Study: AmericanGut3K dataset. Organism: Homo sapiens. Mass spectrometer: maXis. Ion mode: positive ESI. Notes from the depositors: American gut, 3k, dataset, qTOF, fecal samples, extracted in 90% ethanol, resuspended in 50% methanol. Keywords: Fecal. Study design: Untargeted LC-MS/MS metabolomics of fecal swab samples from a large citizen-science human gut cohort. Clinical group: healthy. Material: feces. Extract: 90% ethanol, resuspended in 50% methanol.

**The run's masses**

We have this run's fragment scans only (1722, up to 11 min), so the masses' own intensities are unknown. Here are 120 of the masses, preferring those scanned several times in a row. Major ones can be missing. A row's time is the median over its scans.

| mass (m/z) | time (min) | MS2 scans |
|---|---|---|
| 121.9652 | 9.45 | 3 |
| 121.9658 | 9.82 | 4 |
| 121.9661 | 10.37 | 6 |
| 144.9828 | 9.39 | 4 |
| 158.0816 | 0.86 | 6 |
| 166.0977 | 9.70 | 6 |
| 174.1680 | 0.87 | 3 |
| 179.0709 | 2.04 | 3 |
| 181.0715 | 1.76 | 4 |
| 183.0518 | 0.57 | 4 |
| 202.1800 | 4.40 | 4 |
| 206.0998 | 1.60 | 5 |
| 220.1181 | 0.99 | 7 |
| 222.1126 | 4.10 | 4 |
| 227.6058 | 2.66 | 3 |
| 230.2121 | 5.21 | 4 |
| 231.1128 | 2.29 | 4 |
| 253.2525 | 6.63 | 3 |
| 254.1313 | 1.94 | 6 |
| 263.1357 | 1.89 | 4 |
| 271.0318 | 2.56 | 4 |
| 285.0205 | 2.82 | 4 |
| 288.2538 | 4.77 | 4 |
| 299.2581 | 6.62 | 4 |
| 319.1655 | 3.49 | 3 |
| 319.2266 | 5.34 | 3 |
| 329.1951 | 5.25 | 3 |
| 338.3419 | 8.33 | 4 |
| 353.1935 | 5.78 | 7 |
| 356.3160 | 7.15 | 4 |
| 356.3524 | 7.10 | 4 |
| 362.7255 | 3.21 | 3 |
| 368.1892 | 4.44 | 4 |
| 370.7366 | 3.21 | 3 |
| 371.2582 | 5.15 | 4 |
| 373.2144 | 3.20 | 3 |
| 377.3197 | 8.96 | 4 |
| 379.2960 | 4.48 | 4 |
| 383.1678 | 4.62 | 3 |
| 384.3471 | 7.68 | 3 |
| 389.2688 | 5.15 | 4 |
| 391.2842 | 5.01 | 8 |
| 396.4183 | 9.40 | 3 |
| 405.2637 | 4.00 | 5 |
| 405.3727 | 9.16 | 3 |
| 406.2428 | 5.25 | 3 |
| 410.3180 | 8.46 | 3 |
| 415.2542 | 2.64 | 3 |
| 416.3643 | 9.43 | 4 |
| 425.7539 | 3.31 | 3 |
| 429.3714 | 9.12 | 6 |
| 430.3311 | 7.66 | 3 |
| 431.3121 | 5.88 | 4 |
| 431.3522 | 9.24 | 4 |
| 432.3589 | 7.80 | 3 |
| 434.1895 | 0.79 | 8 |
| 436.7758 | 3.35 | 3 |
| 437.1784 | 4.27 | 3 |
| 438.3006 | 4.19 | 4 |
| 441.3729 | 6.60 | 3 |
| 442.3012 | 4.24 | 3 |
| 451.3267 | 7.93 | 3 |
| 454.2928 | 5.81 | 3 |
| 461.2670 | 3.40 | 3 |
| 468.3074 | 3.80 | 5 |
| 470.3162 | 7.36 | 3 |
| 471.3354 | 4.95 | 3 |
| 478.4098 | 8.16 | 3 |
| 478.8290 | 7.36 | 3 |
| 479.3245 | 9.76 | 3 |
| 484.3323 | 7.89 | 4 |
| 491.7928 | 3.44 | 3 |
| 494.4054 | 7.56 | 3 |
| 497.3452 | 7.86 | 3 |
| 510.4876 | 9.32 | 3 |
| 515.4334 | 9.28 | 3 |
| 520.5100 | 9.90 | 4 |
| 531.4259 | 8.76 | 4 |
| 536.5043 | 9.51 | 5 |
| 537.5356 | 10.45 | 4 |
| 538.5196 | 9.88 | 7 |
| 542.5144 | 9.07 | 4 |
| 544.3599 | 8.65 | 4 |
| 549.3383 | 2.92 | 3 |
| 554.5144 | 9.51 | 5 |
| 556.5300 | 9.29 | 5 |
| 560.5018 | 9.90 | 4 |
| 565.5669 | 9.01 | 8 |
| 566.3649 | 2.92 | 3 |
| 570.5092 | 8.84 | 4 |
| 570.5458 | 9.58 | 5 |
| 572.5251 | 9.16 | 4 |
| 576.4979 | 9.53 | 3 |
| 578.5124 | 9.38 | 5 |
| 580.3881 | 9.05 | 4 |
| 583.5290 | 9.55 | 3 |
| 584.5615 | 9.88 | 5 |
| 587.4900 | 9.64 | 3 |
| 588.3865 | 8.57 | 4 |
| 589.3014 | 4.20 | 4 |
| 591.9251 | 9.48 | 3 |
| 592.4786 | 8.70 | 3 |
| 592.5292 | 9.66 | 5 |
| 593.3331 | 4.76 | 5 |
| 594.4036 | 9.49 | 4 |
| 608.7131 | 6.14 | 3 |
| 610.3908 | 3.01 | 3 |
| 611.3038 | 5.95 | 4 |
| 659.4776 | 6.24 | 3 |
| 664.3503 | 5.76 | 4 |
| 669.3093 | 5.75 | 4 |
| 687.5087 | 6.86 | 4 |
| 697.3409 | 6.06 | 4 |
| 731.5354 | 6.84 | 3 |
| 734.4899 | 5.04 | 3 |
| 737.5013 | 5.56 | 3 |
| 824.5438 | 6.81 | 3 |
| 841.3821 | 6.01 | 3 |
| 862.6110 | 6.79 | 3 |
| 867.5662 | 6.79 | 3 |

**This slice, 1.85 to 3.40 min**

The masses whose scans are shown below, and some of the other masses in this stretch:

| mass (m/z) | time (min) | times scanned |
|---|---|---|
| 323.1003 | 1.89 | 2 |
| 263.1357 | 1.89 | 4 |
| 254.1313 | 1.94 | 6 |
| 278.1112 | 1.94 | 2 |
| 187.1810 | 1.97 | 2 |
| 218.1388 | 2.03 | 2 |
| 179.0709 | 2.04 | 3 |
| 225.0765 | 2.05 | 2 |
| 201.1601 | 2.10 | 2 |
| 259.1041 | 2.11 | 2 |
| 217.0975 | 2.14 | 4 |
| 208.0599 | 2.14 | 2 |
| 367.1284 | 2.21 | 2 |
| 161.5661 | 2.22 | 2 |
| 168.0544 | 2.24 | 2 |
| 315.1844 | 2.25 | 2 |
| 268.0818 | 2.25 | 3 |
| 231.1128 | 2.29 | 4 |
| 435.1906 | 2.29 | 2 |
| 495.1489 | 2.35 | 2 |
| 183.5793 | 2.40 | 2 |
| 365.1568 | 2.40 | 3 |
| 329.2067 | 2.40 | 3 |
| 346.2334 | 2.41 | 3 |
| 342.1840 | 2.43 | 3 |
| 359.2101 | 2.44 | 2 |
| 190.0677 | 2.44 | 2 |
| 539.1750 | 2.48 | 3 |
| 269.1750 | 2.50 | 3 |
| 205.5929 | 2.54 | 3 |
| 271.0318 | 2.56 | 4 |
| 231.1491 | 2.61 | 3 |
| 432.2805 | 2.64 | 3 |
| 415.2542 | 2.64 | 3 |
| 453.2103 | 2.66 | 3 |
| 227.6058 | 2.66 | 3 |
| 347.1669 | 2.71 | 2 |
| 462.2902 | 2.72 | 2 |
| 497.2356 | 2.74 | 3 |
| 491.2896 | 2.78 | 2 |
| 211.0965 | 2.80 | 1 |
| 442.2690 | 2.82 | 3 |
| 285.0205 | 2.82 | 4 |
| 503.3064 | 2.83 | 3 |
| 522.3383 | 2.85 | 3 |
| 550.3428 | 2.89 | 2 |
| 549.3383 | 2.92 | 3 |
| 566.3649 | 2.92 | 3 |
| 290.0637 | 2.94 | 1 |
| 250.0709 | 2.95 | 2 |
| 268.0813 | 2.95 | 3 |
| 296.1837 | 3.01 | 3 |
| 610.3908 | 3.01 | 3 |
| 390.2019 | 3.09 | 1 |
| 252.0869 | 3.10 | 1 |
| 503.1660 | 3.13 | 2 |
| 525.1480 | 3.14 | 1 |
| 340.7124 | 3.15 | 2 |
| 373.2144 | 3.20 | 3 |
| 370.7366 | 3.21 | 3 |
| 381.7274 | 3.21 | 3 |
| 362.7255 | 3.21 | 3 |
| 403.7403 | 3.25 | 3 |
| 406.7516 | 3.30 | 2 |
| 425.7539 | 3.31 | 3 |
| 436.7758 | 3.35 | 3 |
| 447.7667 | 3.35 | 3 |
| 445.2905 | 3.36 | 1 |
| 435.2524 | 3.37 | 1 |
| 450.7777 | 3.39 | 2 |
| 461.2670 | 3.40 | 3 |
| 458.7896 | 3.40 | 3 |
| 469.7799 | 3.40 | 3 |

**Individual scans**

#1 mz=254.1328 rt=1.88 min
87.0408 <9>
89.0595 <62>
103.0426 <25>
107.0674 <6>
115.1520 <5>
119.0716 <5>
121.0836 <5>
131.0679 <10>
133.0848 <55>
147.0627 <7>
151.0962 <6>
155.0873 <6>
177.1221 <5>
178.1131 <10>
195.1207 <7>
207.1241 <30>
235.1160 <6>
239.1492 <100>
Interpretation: By mass alone: 151.0962 C6H15O4+, 89.0595 C4H9O2+. Often a marker: 89.0595 (polyethylene glycol unit); isomers are possible.

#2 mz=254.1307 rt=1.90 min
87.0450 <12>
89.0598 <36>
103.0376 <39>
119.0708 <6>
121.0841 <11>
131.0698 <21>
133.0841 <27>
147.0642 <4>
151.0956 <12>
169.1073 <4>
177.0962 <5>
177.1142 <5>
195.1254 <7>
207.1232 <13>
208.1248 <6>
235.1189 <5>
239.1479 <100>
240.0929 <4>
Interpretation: Not annotated.

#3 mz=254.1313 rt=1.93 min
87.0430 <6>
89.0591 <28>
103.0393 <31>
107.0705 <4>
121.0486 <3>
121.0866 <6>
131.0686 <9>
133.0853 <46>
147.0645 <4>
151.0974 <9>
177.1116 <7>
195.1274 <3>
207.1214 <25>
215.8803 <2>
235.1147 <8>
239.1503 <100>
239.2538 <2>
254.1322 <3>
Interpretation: No confident match or formula.

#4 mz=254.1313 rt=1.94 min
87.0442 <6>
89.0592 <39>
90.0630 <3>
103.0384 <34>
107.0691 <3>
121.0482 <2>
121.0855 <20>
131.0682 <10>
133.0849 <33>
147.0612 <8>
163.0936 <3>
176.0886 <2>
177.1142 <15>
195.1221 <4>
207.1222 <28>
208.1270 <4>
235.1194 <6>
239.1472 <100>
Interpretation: Not annotated.

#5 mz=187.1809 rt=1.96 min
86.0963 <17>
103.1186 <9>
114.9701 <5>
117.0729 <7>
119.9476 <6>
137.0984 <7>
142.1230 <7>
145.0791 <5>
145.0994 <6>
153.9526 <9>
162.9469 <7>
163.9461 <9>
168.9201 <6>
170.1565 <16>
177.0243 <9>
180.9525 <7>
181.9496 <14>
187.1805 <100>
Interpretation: Ion formula C10H23N2O+; adduct and structure open. A better scan would help confirm this.

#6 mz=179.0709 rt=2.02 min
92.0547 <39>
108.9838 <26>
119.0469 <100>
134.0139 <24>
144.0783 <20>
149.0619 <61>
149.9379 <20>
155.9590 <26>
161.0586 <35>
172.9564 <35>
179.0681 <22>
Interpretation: Best ion formula, uncertain: C10H11O3+. A better scan would help confirm this.

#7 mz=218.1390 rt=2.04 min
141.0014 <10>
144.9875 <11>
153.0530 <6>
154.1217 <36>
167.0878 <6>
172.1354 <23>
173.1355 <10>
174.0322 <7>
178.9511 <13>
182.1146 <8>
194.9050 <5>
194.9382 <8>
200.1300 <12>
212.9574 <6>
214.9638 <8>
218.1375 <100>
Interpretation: Best ion formula, uncertain: C10H20NO4+.

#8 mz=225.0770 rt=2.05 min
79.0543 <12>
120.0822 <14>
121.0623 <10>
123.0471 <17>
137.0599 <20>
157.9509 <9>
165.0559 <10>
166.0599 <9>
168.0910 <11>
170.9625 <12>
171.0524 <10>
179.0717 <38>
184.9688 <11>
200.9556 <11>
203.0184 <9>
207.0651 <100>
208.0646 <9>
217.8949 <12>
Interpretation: Precursor loses H2O to 207.0651, CH2O2 to 179.0717, C2H4O2 to 165.0559. By mass alone: 137.0599 C8H9O2+, 79.0543 C6H7+.

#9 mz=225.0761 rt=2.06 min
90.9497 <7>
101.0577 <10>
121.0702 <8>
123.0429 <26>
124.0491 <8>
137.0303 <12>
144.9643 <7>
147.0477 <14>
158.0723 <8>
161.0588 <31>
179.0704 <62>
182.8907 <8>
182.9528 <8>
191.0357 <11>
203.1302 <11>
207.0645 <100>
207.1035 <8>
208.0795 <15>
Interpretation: Ion formula C11H13O5+; adduct and structure open. Confidence 0.99.
Annotated peaks:
- 123.0429 C7H7O2+
- 161.0588 C10H9O2+ (loss of CH2O2 + H2O)
- 179.0704 C10H11O3+ (loss of CH2O2)
- 207.0645 C11H11O4+ (loss of H2O)

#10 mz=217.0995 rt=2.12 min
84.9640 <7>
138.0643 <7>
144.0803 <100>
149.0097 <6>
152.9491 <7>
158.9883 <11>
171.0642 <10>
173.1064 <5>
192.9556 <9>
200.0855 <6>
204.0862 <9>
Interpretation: Not annotated.

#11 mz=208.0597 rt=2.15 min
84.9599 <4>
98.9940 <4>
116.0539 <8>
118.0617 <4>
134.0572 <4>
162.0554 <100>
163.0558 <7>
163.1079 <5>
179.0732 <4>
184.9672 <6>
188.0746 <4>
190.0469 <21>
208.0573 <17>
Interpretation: Likely formula C10H9NO4 ([M+H]+, ion C10H10NO4+). A better scan would help confirm this. Confidence 0.89.
Candidates for C10H9NO4 [M+H]+, with the chance of each:
- 2-(7-hydroxy-2-oxo-1,3-dihydroindol-3-yl)acetic acid, O=C(O)CC1C(=O)Nc2c(O)cccc21: 11%
- 2-(6-hydroxy-2-oxo-1,3-dihydroindol-3-yl)acetic acid, O=C(O)CC1C(=O)Nc2cc(O)ccc21: 4%
- not listed: 85%
Annotated peaks:
- 162.0554 C9H8NO2+ (loss of CH2O2)

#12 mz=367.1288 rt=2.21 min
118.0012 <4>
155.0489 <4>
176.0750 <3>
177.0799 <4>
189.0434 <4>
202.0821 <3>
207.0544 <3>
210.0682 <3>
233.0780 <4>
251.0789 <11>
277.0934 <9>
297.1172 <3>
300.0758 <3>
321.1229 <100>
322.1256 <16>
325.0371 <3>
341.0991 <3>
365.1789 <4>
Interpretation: Likely formula C20H18N2O5 ([M+H]+, ion C20H19N2O5+). A better scan would help confirm this. Confidence 0.74.
Annotated peaks:
- 251.0789 C12H13NO5+•
- 321.1229 C19H17N2O3+ (loss of CH2O2)

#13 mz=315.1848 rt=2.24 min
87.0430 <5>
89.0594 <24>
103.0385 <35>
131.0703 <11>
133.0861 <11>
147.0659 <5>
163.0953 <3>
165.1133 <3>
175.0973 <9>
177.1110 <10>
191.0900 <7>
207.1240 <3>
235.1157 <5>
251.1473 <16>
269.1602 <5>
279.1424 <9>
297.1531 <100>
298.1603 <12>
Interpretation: Probably not a sample metabolite as such: magnesium adduct ion, MgC15H31O3S+. Confidence 0.50.

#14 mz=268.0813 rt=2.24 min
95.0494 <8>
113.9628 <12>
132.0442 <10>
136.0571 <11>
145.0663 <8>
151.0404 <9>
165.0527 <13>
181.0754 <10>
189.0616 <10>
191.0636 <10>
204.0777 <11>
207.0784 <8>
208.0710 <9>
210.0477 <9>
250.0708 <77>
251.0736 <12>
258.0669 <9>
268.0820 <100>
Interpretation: Precursor loses H2O to 250.0708. Formula candidates: C12H14NO6+, score 0.82. If right, neutral C12H13NO6, [M+H]+. Assuming C12H14NO6+: peaks explained: 250.0708 C12H12NO5+, 132.0442 C8H6NO+, 95.0494 C6H7O+.

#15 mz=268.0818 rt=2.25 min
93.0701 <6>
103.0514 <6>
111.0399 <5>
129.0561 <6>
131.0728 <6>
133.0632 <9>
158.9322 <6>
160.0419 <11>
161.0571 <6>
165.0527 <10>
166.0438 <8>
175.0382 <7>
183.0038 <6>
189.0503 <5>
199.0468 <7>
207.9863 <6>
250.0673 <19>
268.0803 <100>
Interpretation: By mass alone: 93.0701 C7H9+.

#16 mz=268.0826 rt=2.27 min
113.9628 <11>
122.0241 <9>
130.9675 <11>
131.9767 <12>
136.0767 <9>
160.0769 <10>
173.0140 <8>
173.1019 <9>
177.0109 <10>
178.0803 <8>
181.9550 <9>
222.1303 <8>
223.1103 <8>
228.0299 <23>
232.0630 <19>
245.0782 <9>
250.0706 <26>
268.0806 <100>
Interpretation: Precursor loses H2O to 250.0706, C6H10O4 to 122.0241.

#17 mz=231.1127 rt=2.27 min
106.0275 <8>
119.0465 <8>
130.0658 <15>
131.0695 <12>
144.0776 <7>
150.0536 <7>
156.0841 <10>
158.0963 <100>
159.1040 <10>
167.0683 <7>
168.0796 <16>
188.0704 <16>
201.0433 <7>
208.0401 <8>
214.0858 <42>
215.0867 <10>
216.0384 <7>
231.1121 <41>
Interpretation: [M+H]+ of C13H14N2O2; a weak lead is Tetrahydroharman-3-carboxylic acid, CC1NC(C(=O)O)Cc2c1[nH]c1ccccc21 or something close to it. Confidence 0.56.
Candidates for C13H14N2O2 [M+H]+, with the chance of each:
- Tetrahydroharman-3-carboxylic acid, CC1NC(C(=O)O)Cc2c1[nH]c1ccccc21: 44%
- not listed: 56%
Annotated peaks:
- 130.0658 C9H8N+
- 158.0963 C11H12N+ (loss of C2H3NO2)
- 159.1040 C11H13N+•
- 168.0796 C12H10N+ (loss of CH5NO2)
- 188.0704 C11H10NO2+ (loss of C2H5N)
- 214.0858 C13H12NO2+ (loss of NH3)
- 231.1121 C13H15N2O2+ precursor

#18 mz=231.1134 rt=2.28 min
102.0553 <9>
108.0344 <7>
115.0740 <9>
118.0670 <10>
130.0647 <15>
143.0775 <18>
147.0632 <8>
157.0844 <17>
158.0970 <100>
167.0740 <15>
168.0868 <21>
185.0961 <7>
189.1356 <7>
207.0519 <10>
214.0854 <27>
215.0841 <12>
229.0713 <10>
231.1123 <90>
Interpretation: [M+H]+ of C13H14N2O2; a weak lead is Tetrahydroharman-3-carboxylic acid, CC1NC(C(=O)O)Cc2c1[nH]c1ccccc21 or something close to it. Confidence 0.58.
Candidates for C13H14N2O2 [M+H]+, with the chance of each:
- Tetrahydroharman-3-carboxylic acid, CC1NC(C(=O)O)Cc2c1[nH]c1ccccc21: 45%
- N-[2-(2-methyl-1H-indol-3-yl)ethyl]-2-oxoacetamide, Cc1[nH]c2ccccc2c1CCNC(=O)C=O: 14%
- not listed: 41%
Annotated peaks:
- 102.0553 C4H8NO2+
- 130.0647 C9H8N+
- 158.0970 C11H12N+ (loss of C2H3NO2)
- 214.0854 C13H12NO2+ (loss of NH3)
- 231.1123 C13H15N2O2+ precursor

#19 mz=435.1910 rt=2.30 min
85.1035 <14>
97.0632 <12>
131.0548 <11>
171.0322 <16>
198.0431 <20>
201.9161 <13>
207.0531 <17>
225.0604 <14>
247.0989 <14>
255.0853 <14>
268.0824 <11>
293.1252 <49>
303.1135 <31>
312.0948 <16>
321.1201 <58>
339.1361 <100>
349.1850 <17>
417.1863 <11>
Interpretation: Best ion formula, uncertain: C25H27N2O5+.

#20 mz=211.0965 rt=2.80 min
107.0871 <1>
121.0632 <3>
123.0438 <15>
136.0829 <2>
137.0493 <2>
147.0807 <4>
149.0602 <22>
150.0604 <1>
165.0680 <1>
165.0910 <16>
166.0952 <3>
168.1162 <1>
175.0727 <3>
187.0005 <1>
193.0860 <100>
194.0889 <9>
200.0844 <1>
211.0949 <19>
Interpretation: Likely formula C11H14O4 ([M+H]+, ion C11H15O4+). Confidence 0.99.
Candidates for C11H14O4 [M+H]+, with the chance of each:
- O=C(O)CCCCc1cc(O)cc(O)c1: 42%
- 5-34DiHydroxyPhenylValeric acid, O=C(O)CCCCc1ccc(O)c(O)c1: 8%
- not listed: 50%
Annotated peaks:
- 123.0438 C7H7O2+ (loss of C4H8O2)
- 147.0807 C10H11O+ (loss of CH2O2 + H2O)
- 149.0602 C9H9O2+ (loss of C2H6O2)
- 165.0910 C10H13O2+ (loss of CH2O2)
- 193.0860 C11H13O3+ (loss of H2O)
- 211.0949 C11H15O4+ precursor

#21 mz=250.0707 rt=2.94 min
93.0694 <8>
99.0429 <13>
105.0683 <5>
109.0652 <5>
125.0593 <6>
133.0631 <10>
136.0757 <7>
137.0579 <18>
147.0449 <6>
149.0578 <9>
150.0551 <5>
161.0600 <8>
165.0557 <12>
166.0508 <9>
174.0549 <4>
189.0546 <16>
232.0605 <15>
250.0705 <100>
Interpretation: Best ion formula, uncertain: C12H12NO5+.

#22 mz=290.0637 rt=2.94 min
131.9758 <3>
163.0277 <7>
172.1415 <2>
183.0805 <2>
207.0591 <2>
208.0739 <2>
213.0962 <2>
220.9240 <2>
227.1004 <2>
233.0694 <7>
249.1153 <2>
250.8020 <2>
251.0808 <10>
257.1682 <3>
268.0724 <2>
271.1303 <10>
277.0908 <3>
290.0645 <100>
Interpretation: Ion formula C12H13NNaO6+; adduct and structure open. This ion alone may not settle the call.

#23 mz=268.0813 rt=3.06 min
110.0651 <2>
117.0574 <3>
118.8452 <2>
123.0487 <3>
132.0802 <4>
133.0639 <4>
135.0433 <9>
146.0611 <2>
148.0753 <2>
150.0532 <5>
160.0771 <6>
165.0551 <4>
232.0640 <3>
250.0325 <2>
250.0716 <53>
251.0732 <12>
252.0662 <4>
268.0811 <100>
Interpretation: Best ion formula, uncertain: C12H14NO6+.

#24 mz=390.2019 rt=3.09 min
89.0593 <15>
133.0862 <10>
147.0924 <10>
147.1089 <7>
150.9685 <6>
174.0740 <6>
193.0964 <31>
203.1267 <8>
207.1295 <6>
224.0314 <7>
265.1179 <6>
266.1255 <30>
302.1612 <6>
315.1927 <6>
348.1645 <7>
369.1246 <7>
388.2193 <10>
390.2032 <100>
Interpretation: By mass alone: 133.0862 C6H13O3+, 89.0593 C4H9O2+. Often a marker: 133.0862 (polyethylene glycol unit), 89.0593 (polyethylene glycol unit); isomers are possible. Formula candidates: C20H28N3O5+, score 0.23.

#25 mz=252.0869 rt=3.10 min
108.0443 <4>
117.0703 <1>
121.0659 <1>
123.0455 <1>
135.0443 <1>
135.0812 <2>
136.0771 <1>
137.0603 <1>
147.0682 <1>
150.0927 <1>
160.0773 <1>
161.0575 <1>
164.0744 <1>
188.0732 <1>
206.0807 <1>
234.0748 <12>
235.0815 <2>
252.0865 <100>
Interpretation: Likely formula C12H13NO5 ([M+H]+, ion C12H14NO5+). Confidence 0.70.
Annotated peaks:
- 108.0443 C6H6NO+
- 117.0703 C9H9+
- 135.0443 C8H7O2+
- 135.0812 C9H11O+
- 137.0603 C8H9O2+
- 206.0807 C11H12NO3+ (loss of CH2O2)
- 234.0748 C12H12NO4+ (loss of H2O)
- 252.0865 C12H14NO5+ precursor

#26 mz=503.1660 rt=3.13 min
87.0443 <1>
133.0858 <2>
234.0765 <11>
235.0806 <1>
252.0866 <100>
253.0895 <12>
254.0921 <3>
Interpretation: Appears at about the same time as scan 25, and together they fit one molecule, C12H13NO5, as [M+H]+ there and [2M+H]+ here. So this ion is probably C24H27N2O10+.
Annotated peaks:
- 234.0765 C12H12NO4+
- 252.0866 C12H14NO5+

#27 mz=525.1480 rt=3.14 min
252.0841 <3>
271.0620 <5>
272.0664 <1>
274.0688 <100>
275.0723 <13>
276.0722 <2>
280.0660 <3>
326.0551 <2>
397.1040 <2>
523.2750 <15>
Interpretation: Appears at about the same time as scan 25, and the two masses fit one molecule, C12H13NO5, as [M+H]+ there and [2M+Na]+ here. The ion is then C24H26N2NaO10+.
Annotated peaks:
- 274.0688 C12H13NNaO5+

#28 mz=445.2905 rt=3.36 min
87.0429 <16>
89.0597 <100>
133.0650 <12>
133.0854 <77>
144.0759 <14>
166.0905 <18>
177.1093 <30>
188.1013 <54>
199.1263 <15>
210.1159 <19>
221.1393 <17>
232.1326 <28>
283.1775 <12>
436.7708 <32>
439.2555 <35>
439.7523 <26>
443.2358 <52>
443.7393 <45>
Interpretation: By mass alone: 133.0854 C6H13O3+, 89.0597 C4H9O2+. Often a marker: 133.0854 (polyethylene glycol unit), 89.0597 (polyethylene glycol unit); isomers are possible.

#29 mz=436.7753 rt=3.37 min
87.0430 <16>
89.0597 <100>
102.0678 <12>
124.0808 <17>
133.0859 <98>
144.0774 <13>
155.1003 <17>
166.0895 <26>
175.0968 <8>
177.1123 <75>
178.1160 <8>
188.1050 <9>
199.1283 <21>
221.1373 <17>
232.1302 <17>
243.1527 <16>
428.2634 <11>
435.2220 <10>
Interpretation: By mass alone: 133.0859 C6H13O3+, 89.0597 C4H9O2+. Often a marker: 133.0859 (polyethylene glycol unit), 89.0597 (polyethylene glycol unit); isomers are possible.

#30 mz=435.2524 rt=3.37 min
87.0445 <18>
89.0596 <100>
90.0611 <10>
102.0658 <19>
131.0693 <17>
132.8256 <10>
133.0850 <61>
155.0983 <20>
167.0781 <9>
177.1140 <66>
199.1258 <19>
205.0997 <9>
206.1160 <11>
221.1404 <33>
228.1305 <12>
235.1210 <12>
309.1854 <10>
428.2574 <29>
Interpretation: By mass alone: 102.0658 C3H8N3O+, 89.0596 C4H9O2+. Often a marker: 89.0596 (polyethylene glycol unit); isomers are possible.

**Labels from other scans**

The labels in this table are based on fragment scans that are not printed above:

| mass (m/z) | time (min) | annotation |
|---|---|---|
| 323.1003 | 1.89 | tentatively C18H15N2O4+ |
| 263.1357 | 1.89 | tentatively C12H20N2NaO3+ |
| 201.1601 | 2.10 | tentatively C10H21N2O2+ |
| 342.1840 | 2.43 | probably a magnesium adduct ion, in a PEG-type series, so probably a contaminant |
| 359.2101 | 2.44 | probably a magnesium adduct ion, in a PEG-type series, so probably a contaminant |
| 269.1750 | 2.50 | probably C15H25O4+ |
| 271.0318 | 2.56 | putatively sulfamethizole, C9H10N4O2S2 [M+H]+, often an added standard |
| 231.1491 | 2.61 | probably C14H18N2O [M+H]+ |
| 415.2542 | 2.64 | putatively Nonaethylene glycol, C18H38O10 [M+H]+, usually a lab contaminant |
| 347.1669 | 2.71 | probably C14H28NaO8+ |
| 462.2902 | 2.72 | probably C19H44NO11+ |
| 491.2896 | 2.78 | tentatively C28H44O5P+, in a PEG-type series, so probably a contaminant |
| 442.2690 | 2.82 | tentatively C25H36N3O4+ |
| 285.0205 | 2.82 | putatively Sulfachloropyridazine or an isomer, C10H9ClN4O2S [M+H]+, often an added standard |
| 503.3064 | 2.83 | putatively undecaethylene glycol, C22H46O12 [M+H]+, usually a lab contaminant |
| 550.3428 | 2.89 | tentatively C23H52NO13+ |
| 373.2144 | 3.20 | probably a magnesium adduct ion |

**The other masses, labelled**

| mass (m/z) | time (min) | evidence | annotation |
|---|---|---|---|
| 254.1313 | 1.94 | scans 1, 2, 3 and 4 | unassigned |
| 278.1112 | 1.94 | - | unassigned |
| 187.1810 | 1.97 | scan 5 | probably C10H23N2O+ |
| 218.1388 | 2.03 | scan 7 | tentatively C10H20NO4+ |
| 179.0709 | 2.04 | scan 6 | tentatively C10H11O3+ |
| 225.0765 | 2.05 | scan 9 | C11H13O5+ |
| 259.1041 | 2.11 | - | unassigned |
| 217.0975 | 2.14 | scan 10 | unassigned |
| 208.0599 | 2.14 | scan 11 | probably C10H9NO4 [M+H]+ |
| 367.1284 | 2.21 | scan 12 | probably C20H18N2O5 [M+H]+ |
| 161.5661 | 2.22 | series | likely an ethoxylated polymer, in a series 44.026 Da apart in neutral mass |
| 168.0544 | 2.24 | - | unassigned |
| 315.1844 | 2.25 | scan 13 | probably a magnesium adduct ion, in a PEG-type series, so probably a contaminant |
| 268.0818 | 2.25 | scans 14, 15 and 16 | unassigned |
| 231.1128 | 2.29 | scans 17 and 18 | tentatively Tetrahydroharman-3-carboxylic acid or an isomer, C13H14N2O2 [M+H]+ |
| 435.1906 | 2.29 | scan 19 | tentatively C25H27N2O5+ |
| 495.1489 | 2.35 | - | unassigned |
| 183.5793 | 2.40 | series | likely an ethoxylated polymer, in a series 44.026 Da apart in neutral mass |
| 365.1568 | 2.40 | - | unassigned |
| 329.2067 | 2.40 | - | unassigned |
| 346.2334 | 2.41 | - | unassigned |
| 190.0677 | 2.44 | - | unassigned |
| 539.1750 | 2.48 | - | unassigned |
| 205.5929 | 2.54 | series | likely an ethoxylated polymer, in a series 44.026 Da apart in neutral mass |
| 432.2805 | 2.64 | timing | probably [M+NH4]+ of the molecule that gives 415.2542 (putatively Nonaethylene glycol), usually a lab contaminant |
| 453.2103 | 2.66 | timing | probably [M+K]+ of the molecule that gives 415.2542 (putatively Nonaethylene glycol), usually a lab contaminant |
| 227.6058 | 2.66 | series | likely an ethoxylated polymer, in a series 44.026 Da apart in neutral mass |
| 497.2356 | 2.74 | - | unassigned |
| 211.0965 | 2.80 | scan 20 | probably C11H14O4 [M+H]+ |
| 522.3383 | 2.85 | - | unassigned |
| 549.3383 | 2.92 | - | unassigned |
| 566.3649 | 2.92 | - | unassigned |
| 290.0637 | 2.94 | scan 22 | probably C12H13NNaO6+ |
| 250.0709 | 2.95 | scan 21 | tentatively C12H12NO5+ |
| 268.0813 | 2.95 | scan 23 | tentatively C12H14NO6+ |
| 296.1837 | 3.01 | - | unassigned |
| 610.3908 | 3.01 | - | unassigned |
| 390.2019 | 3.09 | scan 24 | unassigned |
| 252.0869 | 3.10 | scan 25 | probably C12H13NO5 [M+H]+ |
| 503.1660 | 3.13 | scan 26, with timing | probably [2M+H]+ of the molecule that gives 252.0869 (C12H13NO5) |
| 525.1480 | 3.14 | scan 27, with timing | probably [2M+Na]+ of the molecule that gives 252.0869 (C12H13NO5) |
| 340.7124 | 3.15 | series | likely an ethoxylated polymer, in a series 44.026 Da apart in neutral mass |
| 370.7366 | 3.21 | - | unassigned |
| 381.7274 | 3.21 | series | likely an ethoxylated polymer, in a series 44.026 Da apart in neutral mass |
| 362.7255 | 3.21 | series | likely an ethoxylated polymer, in a series 44.026 Da apart in neutral mass |
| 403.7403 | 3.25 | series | likely an ethoxylated polymer, in a series 44.026 Da apart in neutral mass |
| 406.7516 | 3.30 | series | likely an ethoxylated polymer, in a series 44.026 Da apart in neutral mass |
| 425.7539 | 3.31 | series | likely an ethoxylated polymer, in a series 44.026 Da apart in neutral mass |
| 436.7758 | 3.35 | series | likely an ethoxylated polymer, in a series 44.026 Da apart in neutral mass |
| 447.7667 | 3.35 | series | likely an ethoxylated polymer, in a series 44.026 Da apart in neutral mass |
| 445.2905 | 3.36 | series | likely an ethoxylated polymer, in a series 44.026 Da apart in neutral mass |
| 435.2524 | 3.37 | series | likely an ethoxylated polymer, in a series 44.026 Da apart in neutral mass |
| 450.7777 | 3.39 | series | likely an ethoxylated polymer, in a series 44.026 Da apart in neutral mass |
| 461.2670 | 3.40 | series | likely an ethoxylated polymer, in a series 44.026 Da apart in neutral mass |
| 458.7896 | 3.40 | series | likely an ethoxylated polymer, in a series 44.026 Da apart in neutral mass |
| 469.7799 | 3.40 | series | likely an ethoxylated polymer, in a series 44.026 Da apart in neutral mass |

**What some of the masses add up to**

- At 2.64 min, 3 masses probably come from one molecule, putatively Nonaethylene glycol (C18H38O10), usually a lab contaminant: 415.2542 [M+H]+, 432.2805 [M+NH4]+ and 453.2103 [M+K]+.
- At 3.10 min, 3 masses probably come from one molecule, C12H13NO5: 252.0869 [M+H]+, 503.1660 [2M+H]+ and 525.1480 [2M+Na]+.